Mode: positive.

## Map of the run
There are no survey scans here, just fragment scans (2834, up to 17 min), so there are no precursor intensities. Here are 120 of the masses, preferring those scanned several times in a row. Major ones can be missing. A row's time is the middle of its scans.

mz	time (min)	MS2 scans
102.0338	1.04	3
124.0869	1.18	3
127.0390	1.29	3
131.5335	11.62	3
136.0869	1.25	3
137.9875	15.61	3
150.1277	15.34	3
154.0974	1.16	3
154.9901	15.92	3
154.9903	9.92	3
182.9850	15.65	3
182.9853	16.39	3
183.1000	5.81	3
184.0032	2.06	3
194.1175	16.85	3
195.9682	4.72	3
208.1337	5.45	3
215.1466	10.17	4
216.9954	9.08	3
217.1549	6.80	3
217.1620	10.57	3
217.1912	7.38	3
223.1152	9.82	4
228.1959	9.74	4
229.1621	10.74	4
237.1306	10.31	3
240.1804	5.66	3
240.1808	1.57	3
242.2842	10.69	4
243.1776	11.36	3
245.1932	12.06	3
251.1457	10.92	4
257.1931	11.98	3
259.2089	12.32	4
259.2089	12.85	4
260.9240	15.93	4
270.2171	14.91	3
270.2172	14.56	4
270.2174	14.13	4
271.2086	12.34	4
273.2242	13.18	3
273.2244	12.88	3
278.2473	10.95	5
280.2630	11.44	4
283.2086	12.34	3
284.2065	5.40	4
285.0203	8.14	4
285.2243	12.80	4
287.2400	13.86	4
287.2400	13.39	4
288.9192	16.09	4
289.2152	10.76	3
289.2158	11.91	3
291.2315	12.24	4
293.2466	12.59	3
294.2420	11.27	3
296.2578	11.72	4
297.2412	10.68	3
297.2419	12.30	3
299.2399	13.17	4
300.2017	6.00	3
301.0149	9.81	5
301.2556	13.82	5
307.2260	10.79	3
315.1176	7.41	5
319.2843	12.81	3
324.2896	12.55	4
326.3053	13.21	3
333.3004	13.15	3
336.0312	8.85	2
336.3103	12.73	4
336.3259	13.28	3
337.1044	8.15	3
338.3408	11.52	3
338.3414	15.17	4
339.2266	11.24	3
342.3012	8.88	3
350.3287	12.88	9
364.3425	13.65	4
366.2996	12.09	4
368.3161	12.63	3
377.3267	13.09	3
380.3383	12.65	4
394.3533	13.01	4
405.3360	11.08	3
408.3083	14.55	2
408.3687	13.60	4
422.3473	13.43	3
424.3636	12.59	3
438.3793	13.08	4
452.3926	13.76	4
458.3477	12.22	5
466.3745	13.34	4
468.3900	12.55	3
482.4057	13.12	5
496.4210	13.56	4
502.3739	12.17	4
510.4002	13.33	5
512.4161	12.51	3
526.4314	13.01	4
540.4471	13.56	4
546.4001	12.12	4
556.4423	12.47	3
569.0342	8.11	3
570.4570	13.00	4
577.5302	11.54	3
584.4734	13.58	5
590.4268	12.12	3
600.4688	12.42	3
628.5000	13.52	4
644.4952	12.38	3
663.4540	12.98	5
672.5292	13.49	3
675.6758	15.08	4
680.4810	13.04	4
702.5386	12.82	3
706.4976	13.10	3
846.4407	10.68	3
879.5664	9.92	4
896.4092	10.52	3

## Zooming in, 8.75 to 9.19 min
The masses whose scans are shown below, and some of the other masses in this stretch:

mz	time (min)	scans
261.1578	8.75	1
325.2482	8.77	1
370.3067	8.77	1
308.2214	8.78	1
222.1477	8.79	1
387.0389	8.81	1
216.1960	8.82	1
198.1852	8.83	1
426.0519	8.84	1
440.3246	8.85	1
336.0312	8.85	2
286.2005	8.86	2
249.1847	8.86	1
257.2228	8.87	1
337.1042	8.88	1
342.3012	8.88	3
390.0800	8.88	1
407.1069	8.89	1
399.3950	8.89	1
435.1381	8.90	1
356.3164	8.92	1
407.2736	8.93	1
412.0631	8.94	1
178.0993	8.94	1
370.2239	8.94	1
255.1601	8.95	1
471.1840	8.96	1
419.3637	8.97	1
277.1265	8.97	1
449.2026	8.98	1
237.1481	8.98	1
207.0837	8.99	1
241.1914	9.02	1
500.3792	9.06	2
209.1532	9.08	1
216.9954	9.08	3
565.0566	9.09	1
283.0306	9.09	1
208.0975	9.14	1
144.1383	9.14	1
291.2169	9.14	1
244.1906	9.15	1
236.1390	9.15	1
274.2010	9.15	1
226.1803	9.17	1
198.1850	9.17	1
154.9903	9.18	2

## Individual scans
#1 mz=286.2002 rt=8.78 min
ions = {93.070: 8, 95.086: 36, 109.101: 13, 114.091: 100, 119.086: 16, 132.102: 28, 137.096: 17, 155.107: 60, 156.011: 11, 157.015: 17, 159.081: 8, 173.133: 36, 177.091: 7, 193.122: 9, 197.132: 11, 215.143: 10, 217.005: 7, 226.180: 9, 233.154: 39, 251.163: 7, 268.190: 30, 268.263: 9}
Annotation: The ion is C15H28NO4+. Confidence 1.00.
Peaks: m/z 268.190 C15H26NO3+ loss of H2O | m/z 251.163 C15H23O3+ loss of H2O + NH3 | m/z 233.154 C15H21O2+ loss of 2 H2O + NH3 | m/z 226.180 C13H24NO2+ loss of C2H4O2 | m/z 215.143 C15H19O+ | m/z 197.132 C15H17+ | m/z 193.122 C12H17O2+ | m/z 173.133 C13H17+ | m/z 155.107 C9H15O2+ loss of C6H13NO2 | m/z 137.096 C9H13O+ loss of C6H15NO3 | m/z 132.102 C6H14NO2+ loss of C9H14O2 | m/z 119.086 C9H11+ | m/z 114.091 C6H12NO+ loss of C9H16O3 | m/z 109.101 C8H13+ loss of C7H15NO4 | m/z 95.086 C7H11+ loss of C8H17NO4 | m/z 93.070 C7H9+ loss of C8H19NO4

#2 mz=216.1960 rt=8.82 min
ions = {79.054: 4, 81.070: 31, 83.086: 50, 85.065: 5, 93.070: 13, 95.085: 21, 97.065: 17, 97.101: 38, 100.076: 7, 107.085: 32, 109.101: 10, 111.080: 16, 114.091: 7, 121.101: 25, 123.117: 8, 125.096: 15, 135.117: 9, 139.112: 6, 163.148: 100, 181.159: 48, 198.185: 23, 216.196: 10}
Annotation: The ion is C12H26NO2+. Confidence 1.00.
Peaks: m/z 216.196 precursor | m/z 198.185 C12H24NO+ loss of H2O | m/z 181.159 C12H21O+ loss of H2O + NH3 | m/z 163.148 C12H19+ loss of 2 H2O + NH3 | m/z 139.112 C9H15O+ | m/z 135.117 C10H15+ | m/z 123.117 C9H15+ | m/z 121.101 C9H13+ | m/z 114.091 C6H12NO+ loss of C6H14O | m/z 111.080 C7H11O+ | m/z 109.101 C8H13+ | m/z 107.085 C8H11+ | m/z 100.076 C5H10NO+ loss of C7H16O | m/z 97.101 C7H13+ loss of C5H13NO2 | m/z 97.065 C6H9O+ | m/z 95.085 C7H11+ | m/z 93.070 C7H9+ | m/z 85.065 C5H9O+ loss of C7H17NO | m/z 83.086 C6H11+ loss of C6H15NO2 | m/z 81.070 C6H9+ | m/z 79.054 C6H7+

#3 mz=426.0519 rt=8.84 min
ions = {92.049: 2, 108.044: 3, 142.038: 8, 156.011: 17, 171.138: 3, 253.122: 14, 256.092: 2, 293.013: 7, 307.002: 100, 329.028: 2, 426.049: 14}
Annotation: Formula candidates: C17H17ClN3O6S+, score 0.11.

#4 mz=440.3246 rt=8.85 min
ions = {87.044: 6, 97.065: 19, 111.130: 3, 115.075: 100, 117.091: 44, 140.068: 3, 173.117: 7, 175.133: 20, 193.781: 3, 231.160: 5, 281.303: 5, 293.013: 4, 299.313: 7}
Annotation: Likely formula C21H42O8 ([M+NH4]+, ion C21H46NO8+). Confidence 0.97.
Possible structures for C21H42O8 [M+NH4]+ (probability): 0.13 CC(O)COC(C)COC(C)COC(C)COC(C)COC(C)COCC1CO1 (in silico) | 0.87 none of these
Peaks: m/z 231.160 C12H23O4+ | m/z 175.133 C9H19O3+ | m/z 173.117 C9H17O3+ | m/z 117.091 C6H13O2+ | m/z 115.075 C6H11O2+ | m/z 97.065 C6H9O+ | m/z 87.044 C4H7O2+

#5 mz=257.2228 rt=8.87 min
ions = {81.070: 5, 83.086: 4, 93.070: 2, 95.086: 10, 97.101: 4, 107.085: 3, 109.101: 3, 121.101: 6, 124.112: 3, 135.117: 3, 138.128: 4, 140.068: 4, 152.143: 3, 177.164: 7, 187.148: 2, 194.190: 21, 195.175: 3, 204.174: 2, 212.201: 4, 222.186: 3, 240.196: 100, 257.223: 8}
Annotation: Likely formula C14H28N2O2 ([M+H]+, ion C14H29N2O2+). Confidence 0.80.
Possible structures (probability): 0.44 tetradecanediamide, NC(=O)CCCCCCCCCCCCC(N)=O as [M+H]+ | 0.07 13-cyanotridecanoic acid, N#CCCCCCCCCCCCCC(=O)O as [M+NH4]+ | 0.49 none of these
Peaks: m/z 257.223 precursor | m/z 240.196 C14H26NO2+ loss of NH3 | m/z 194.190 C13H24N+ loss of CH5NO2 | m/z 177.164 C13H21+ | m/z 121.101 C9H13+ | m/z 97.101 C7H13+ loss of C7H16N2O2 | m/z 95.086 C7H11+ loss of C7H18N2O2 | m/z 81.070 C6H9+ loss of C8H20N2O2

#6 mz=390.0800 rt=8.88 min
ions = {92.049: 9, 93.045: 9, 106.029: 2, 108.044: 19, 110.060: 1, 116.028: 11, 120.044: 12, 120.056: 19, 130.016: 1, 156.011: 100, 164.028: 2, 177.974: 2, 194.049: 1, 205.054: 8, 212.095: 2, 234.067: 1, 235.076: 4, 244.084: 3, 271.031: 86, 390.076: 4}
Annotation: Fragments with one fitting formula: 93.045 C5H5N2+, 92.049 C6H6N+. Formula candidates: C16H16ClF3N3O3+, score 0.11.

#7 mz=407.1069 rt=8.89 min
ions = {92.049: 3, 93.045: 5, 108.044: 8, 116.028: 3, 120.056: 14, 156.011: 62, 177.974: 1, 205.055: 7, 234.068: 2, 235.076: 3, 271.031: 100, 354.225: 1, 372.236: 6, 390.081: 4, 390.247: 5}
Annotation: Fragments with one fitting formula: 93.045 C5H5N2+. Formula candidates: C17H14F3N6O3+, score 0.19.

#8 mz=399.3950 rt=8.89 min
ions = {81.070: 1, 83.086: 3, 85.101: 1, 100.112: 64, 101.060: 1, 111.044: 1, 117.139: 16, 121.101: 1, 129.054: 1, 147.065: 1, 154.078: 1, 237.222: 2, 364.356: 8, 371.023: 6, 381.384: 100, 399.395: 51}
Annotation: Likely formula C24H50N2O2 ([M+H]+, ion C24H51N2O2+). Confidence 0.99.
Peaks: m/z 399.395 precursor | m/z 381.384 C24H49N2O+ loss of H2O | m/z 364.356 C24H46NO+ loss of H2O + NH3 | m/z 117.139 C6H17N2+ | m/z 100.112 C6H14N+

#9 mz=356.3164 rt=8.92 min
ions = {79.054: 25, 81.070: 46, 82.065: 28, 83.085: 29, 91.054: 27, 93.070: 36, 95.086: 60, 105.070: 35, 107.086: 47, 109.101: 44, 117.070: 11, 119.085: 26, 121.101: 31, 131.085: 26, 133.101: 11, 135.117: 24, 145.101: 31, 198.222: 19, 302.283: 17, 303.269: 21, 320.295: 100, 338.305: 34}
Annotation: Likely formula C21H41NO3 ([M+H]+, ion C21H42NO3+). Confidence 0.82.
Peaks: m/z 338.305 C21H40NO2+ loss of H2O | m/z 320.295 C21H38NO+ loss of 2 H2O | m/z 303.269 C21H35O+ loss of 2 H2O + NH3 | m/z 302.283 C21H36N+ loss of 3 H2O | m/z 198.222 C13H28N+ loss of C8H14O3 | m/z 145.101 C11H13+ | m/z 135.117 C10H15+ | m/z 133.101 C10H13+ | m/z 131.085 C10H11+ | m/z 121.101 C9H13+ | m/z 119.085 C9H11+ | m/z 117.070 C9H9+ | m/z 109.101 C8H13+ | m/z 107.086 C8H11+ | m/z 105.070 C8H9+ | m/z 95.086 C7H11+ | m/z 93.070 C7H9+ | m/z 91.054 C7H7+ | m/z 83.085 C6H11+ | m/z 82.065 C5H8N+ | m/z 81.070 C6H9+ | m/z 79.054 C6H7+

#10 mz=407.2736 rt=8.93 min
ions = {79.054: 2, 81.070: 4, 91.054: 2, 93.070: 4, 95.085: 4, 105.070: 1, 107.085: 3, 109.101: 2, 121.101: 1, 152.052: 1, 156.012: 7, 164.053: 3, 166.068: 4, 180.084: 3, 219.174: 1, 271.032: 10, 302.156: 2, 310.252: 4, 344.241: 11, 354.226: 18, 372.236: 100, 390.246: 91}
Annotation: Ion formula probably C23H39N2O2S+. Confidence 0.80.
Peaks: m/z 390.246 C23H36NO2S+ loss of NH3 | m/z 372.236 C23H34NOS+ loss of H2O + NH3 | m/z 354.226 C23H32NS+ loss of 2 H2O + NH3 | m/z 344.241 C22H34NS+ loss of CH5NO2 | m/z 310.252 C22H32N+ | m/z 156.012 C6H6NO2S+ | m/z 93.070 C7H9+

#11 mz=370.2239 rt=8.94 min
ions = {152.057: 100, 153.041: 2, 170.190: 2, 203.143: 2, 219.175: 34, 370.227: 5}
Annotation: Unknown.

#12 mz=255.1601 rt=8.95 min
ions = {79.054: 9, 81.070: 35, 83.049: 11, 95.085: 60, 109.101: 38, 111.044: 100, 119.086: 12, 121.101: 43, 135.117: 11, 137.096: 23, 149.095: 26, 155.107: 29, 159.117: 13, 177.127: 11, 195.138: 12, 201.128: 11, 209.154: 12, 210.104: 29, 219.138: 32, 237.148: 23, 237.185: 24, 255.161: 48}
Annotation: The ion is C14H23O4+. Another ion of the same compound would help confirm this. Confidence 0.92.
Peaks: m/z 255.161 precursor | m/z 237.148 C14H21O3+ loss of H2O | m/z 219.138 C14H19O2+ loss of 2 H2O | m/z 209.154 C13H21O2+ loss of CH2O2 | m/z 201.128 C14H17O+ loss of 3 H2O | m/z 195.138 C12H19O2+ loss of C2H4O2 | m/z 177.127 C12H17O+ loss of C2H6O3 | m/z 159.117 C12H15+ | m/z 155.107 C9H15O2+ loss of C5H8O2 | m/z 149.095 C10H13O+ loss of C4H10O3 | m/z 137.096 C9H13O+ loss of C5H10O3 | m/z 135.117 C10H15+ loss of C4H8O4 | m/z 121.101 C9H13+ loss of C5H10O4 | m/z 119.086 C9H11+ loss of C5H12O4 | m/z 111.044 C6H7O2+ loss of C8H16O2 | m/z 109.101 C8H13+ loss of C6H10O4 | m/z 95.085 C7H11+ loss of C7H12O4 | m/z 83.049 C5H7O+ loss of C9H16O3 | m/z 81.070 C6H9+ loss of C8H14O4 | m/z 79.054 C6H7+ loss of C8H16O4

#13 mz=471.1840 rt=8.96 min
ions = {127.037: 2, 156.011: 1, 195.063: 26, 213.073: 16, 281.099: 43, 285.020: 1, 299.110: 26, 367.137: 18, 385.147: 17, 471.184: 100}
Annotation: [M+Na]+ of C20H32O11, probably CC(O)CC(=O)OC(C)CC(=O)OC(C)CC(=O)OC(C)CC(=O)OC(C)CC(=O)O. Confidence 0.78.
Possible structures for C20H32O11 [M+Na]+ (probability): 0.78 CC(O)CC(=O)OC(C)CC(=O)OC(C)CC(=O)OC(C)CC(=O)OC(C)CC(=O)O | 0.22 none of these
Peaks: m/z 471.184 precursor | m/z 299.110 C12H20NaO7+ loss of C8H12O4 | m/z 281.099 C12H18NaO6+ loss of C8H14O5 | m/z 213.073 C8H14NaO5+ | m/z 195.063 C8H12NaO4+

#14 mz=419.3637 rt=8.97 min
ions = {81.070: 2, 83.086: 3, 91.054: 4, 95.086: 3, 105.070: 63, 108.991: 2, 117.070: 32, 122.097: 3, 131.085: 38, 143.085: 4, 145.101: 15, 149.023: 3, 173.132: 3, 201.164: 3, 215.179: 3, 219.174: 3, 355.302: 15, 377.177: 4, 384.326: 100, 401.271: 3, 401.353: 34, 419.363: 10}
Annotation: Likely formula C26H46N2O2 ([M+H]+, ion C26H47N2O2+). Confidence 0.85.
Peaks: m/z 419.363 precursor | m/z 401.353 C26H45N2O+ loss of H2O | m/z 384.326 C26H42NO+ loss of H2O + NH3 | m/z 355.302 C25H39O+ | m/z 145.101 C11H13+ | m/z 143.085 C11H11+ | m/z 131.085 C10H11+ | m/z 117.070 C9H9+ | m/z 105.070 C8H9+

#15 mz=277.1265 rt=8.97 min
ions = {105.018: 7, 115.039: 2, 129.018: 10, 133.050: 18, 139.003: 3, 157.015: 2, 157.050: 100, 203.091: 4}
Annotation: Putatively Triethyl citrate (C12H20O7, [M+H]+): O(CC)C(=O)CC(O)(CC(=O)OCC)C(=O)OCC A positional isomer or stereoisomer could give the same spectrum.
Peaks: m/z 203.091 C9H15O5+ loss of C3H6O2 | m/z 157.050 C7H9O4+ loss of C5H12O3 | m/z 133.050 C5H9O4+ loss of C7H12O3 | m/z 129.018 C5H5O4+ loss of C7H16O3 | m/z 115.039 C5H7O3+ loss of C7H14O4 | m/z 105.018 C3H5O4+ loss of C9H16O3

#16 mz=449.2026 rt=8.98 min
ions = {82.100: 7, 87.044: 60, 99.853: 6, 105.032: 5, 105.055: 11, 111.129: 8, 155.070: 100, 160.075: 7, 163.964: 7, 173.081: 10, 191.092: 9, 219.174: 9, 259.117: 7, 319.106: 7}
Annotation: Appears at about the same time as scan 13, and together they fit one molecule, C20H32O11, as [M+Na]+ there and [M+H]+ here. So this ion is probably C20H33O11+.
Possible structures (probability): 0.51 CC(O)CC(=O)OC(C)CC(=O)OC(C)CC(=O)OC(C)CC(=O)OC(C)CC(=O)O as [M+H]+ | 0.06 CC(O)CC(=O)OC(C)CC(=O)OCC(OC(=O)CC(C)OC(=O)CC(C)O)C(O)CO as [M+H-H2O]+ | 0.05 CC(O)CC(=O)OC(C)CC(=O)OCC(O)C(O)COC(=O)CC(C)OC(=O)CC(C)O as [M+H-H2O]+ | 0.05 CC(O)CC(=O)OC(C)CC(=O)OC(CO)C(CO)OC(=O)CC(C)OC(=O)CC(C)O as [M+H-H2O]+ | 0.04 CC(O)CC(=O)OCC(OC(=O)CC(C)O)C(COC(=O)CC(C)O)OC(=O)CC(C)O as [M+H-H2O]+ | 0.29 none of these
Peaks: m/z 259.117 C12H19O6+ loss of C8H14O5 | m/z 219.174 C15H23O+ | m/z 191.092 C8H15O5+ | m/z 173.081 C8H13O4+ | m/z 155.070 C8H11O3+ | m/z 105.055 C4H9O3+ | m/z 87.044 C4H7O2+

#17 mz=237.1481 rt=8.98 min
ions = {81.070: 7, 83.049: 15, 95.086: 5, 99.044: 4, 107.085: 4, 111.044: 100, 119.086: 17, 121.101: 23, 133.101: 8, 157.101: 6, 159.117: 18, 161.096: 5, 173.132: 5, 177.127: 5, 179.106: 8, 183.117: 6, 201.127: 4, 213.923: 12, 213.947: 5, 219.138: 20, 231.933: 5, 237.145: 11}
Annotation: The ion is C14H21O3+. Confidence 1.00.
Peaks: m/z 219.138 C14H19O2+ loss of H2O | m/z 201.127 C14H17O+ loss of 2 H2O | m/z 183.117 C14H15+ loss of 3 H2O | m/z 179.106 C11H15O2+ loss of C3H6O | m/z 177.127 C12H17O+ loss of C2H4O2 | m/z 173.132 C13H17+ loss of CH2O2 + H2O | m/z 161.096 C11H13O+ loss of C3H8O2 | m/z 159.117 C12H15+ loss of C2H6O3 | m/z 157.101 C12H13+ | m/z 133.101 C10H13+ loss of C4H8O3 | m/z 121.101 C9H13+ loss of C5H8O3 | m/z 119.086 C9H11+ loss of C5H10O3 | m/z 111.044 C6H7O2+ loss of C8H14O | m/z 107.085 C8H11+ loss of C6H10O3 | m/z 99.044 C5H7O2+ loss of C9H14O | m/z 95.086 C7H11+ loss of C7H10O3 | m/z 83.049 C5H7O+ loss of C9H14O2 | m/z 81.070 C6H9+ loss of C8H12O3

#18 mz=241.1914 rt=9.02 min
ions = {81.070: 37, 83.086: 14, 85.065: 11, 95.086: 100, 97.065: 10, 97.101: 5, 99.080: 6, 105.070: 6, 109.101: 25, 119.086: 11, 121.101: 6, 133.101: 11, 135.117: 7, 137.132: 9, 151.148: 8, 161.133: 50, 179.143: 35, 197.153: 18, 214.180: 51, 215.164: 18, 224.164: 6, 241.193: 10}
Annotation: Level 3: related to the [M]+ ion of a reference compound, C[N+]12CCCCC1C(COC(=O)CCN)CCC2, with -CH2 (-14.0157 Da). That gives C13H25N2O2+. Most simply one CH2 fewer (demethylated form or lower homolog), position undetermined. The scaffold is a hypothesis.
Peaks: m/z 241.193 precursor | m/z 224.164 C13H22NO2+ loss of NH3 | m/z 214.180 C12H24NO2+ loss of HCN | m/z 197.153 C12H21O2+ loss of CH4N2 | m/z 179.143 C12H19O+ loss of CH6N2O | m/z 161.133 C12H17+ | m/z 133.101 C10H13+ | m/z 121.101 C9H13+ loss of C4H12N2O2 | m/z 119.086 C9H11+ | m/z 109.101 C8H13+ loss of C5H12N2O2 | m/z 105.070 C8H9+ | m/z 97.101 C7H13+ loss of C6H12N2O2 | m/z 97.065 C6H9O+ loss of C7H16N2O | m/z 95.086 C7H11+ loss of C6H14N2O2 | m/z 85.065 C5H9O+ loss of C8H16N2O | m/z 83.086 C6H11+ loss of C7H14N2O2 | m/z 81.070 C6H9+ loss of C7H16N2O2

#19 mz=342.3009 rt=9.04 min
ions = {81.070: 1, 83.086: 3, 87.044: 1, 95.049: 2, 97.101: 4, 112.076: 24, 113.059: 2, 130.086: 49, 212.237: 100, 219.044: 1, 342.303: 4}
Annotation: Formula candidates: C20H40NO3+, score 0.86. The first would be C20H39NO3 as [M+H]+. Under C20H40NO3+: fragment formulas: 212.237 C14H30N+, 130.086 C6H12NO2+, 112.076 C6H10NO+.

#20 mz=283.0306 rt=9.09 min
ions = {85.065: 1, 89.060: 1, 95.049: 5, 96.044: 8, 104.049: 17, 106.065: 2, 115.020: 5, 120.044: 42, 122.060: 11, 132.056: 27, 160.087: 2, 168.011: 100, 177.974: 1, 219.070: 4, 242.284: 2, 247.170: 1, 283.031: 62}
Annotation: Ion formula probably C10H11N4O2S2+. Confidence 0.83.
Possible structures for C10H10N4O2S2 [M+H]+ (probability): 0.15 Cc1nnc(NS(=O)c2ccc(NC=O)cc2)s1 | 0.85 none of these
Peaks: m/z 283.031 precursor | m/z 168.011 C7H6NO2S+ loss of C3H5N3S | m/z 132.056 C7H6N3+ loss of C3H5NO2S2 | m/z 122.060 C7H8NO+ loss of C3H3N3OS2 | m/z 120.044 C7H6NO+ loss of C3H5N3OS2 | m/z 104.049 C7H6N+ loss of C3H5N3O2S2 | m/z 96.044 C5H6NO+ loss of C5H5N3OS2 | m/z 95.049 C6H7O+ loss of C4H4N4OS2

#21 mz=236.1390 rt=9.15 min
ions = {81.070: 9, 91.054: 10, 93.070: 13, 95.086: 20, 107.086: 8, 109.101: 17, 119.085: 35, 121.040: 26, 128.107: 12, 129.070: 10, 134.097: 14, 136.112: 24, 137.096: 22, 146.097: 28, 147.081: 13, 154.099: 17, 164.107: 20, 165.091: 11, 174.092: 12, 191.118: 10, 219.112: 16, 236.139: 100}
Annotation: Ion formula probably C12H18N3O2+. Confidence 0.63.
Peaks: m/z 236.139 precursor | m/z 219.112 C12H15N2O2+ loss of NH3 | m/z 191.118 C11H15N2O+ loss of CH3NO | m/z 174.092 C11H12NO+ loss of CH6N2O | m/z 165.091 C10H13O2+ loss of C2H5N3 | m/z 164.107 C10H14NO+ loss of C2H4N2O | m/z 147.081 C10H11O+ loss of C2H7N3O | m/z 146.097 C10H12N+ loss of C2H6N2O2 | m/z 137.096 C9H13O+ loss of C3H5N3O | m/z 136.112 C9H14N+ loss of C3H4N2O2 | m/z 134.097 C9H12N+ loss of C3H6N2O2 | m/z 129.070 C10H9+ loss of C2H9N3O2 | m/z 128.107 C7H14NO+ loss of C5H4N2O | m/z 121.040 C6H5N2O+ loss of C6H13NO | m/z 119.085 C9H11+ loss of C3H7N3O2 | m/z 109.101 C8H13+ loss of C4H5N3O2 | m/z 107.086 C8H11+ loss of C4H7N3O2 | m/z 95.086 C7H11+ loss of C5H7N3O2 | m/z 93.070 C7H9+ loss of C5H9N3O2 | m/z 91.054 C7H7+ loss of C5H11N3O2 | m/z 81.070 C6H9+ loss of C6H9N3O2

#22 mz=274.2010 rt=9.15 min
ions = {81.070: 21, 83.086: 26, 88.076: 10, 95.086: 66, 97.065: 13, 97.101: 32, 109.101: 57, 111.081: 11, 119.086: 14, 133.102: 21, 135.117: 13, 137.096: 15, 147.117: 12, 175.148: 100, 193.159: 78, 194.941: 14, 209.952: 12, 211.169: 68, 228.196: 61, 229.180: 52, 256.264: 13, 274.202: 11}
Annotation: The ion is C14H28NO4+. Confidence 1.00.
Peaks: m/z 274.202 precursor | m/z 229.180 C13H25O3+ loss of CH3NO | m/z 228.196 C13H26NO2+ loss of CH2O2 | m/z 211.169 C13H23O2+ loss of CH5NO2 | m/z 193.159 C13H21O+ | m/z 175.148 C13H19+ | m/z 147.117 C11H15+ | m/z 137.096 C9H13O+ | m/z 135.117 C10H15+ | m/z 133.102 C10H13+ | m/z 119.086 C9H11+ | m/z 111.081 C7H11O+ loss of C7H17NO3 | m/z 109.101 C8H13+ loss of C6H15NO4 | m/z 97.101 C7H13+ loss of C7H15NO4 | m/z 97.065 C6H9O+ loss of C8H19NO3 | m/z 95.086 C7H11+ loss of C7H17NO4 | m/z 83.086 C6H11+ loss of C8H17NO4 | m/z 81.070 C6H9+ loss of C8H19NO4

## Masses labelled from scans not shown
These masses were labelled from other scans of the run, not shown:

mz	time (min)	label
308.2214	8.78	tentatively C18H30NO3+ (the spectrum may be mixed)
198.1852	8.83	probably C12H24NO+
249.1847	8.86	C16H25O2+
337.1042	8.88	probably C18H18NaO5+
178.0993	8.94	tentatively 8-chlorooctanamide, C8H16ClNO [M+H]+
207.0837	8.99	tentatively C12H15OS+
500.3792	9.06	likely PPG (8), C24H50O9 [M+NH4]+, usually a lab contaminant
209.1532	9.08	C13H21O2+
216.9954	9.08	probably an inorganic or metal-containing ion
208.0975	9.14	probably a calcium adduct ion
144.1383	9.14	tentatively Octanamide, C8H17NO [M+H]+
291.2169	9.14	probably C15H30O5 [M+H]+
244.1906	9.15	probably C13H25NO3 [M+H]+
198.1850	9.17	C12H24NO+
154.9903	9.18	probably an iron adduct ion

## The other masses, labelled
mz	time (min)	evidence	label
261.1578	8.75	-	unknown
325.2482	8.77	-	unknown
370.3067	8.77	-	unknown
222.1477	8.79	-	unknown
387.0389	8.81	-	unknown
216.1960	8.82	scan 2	C12H26NO2+
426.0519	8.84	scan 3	unknown
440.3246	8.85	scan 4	probably C21H42O8 [M+NH4]+
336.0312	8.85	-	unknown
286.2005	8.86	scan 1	C15H28NO4+
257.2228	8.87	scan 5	probably C14H28N2O2 [M+H]+
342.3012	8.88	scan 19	unknown
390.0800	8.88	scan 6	unknown
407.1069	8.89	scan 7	unknown
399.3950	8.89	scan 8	probably C24H50N2O2 [M+H]+
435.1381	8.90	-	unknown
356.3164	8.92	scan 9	probably C21H41NO3 [M+H]+
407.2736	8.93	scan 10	tentatively C23H39N2O2S+
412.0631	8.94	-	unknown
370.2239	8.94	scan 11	unknown
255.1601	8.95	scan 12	probably C14H23O4+
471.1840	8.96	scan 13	likely CC(O)CC(=O)OC(C)CC(=O)OC(C)CC(=O)OC(C)CC(=O)OC(C)CC(=O)O, C20H32O11 [M+Na]+
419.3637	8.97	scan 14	probably C26H46N2O2 [M+H]+
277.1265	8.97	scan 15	putatively Triethyl citrate, C12H20O7 [M+H]+, usually a lab contaminant
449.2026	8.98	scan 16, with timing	probably [M+H]+ of the molecule that gives 471.1840 (C20H32O11)
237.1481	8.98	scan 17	C14H21O3+
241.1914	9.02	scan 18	C13H25N2O2+
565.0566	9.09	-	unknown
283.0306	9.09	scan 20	tentatively C10H11N4O2S2+
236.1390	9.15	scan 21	tentatively C12H18N3O2+
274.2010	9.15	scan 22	C14H28NO4+
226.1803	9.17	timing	probably [M+H-H2O]+ of the molecule that gives 244.1906 (C13H25NO3)

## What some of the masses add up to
- At 8.96 min, 2 masses probably come from one molecule, likely CC(O)CC(=O)OC(C)CC(=O)OC(C)CC(=O)OC(C)CC(=O)OC(C)CC(=O)O (C20H32O11): 471.1840 [M+Na]+ and 449.2026 [M+H]+.
- At 9.15 min, 2 masses probably come from one molecule, C13H25NO3: 244.1906 [M+H]+ and 226.1803 [M+H-H2O]+.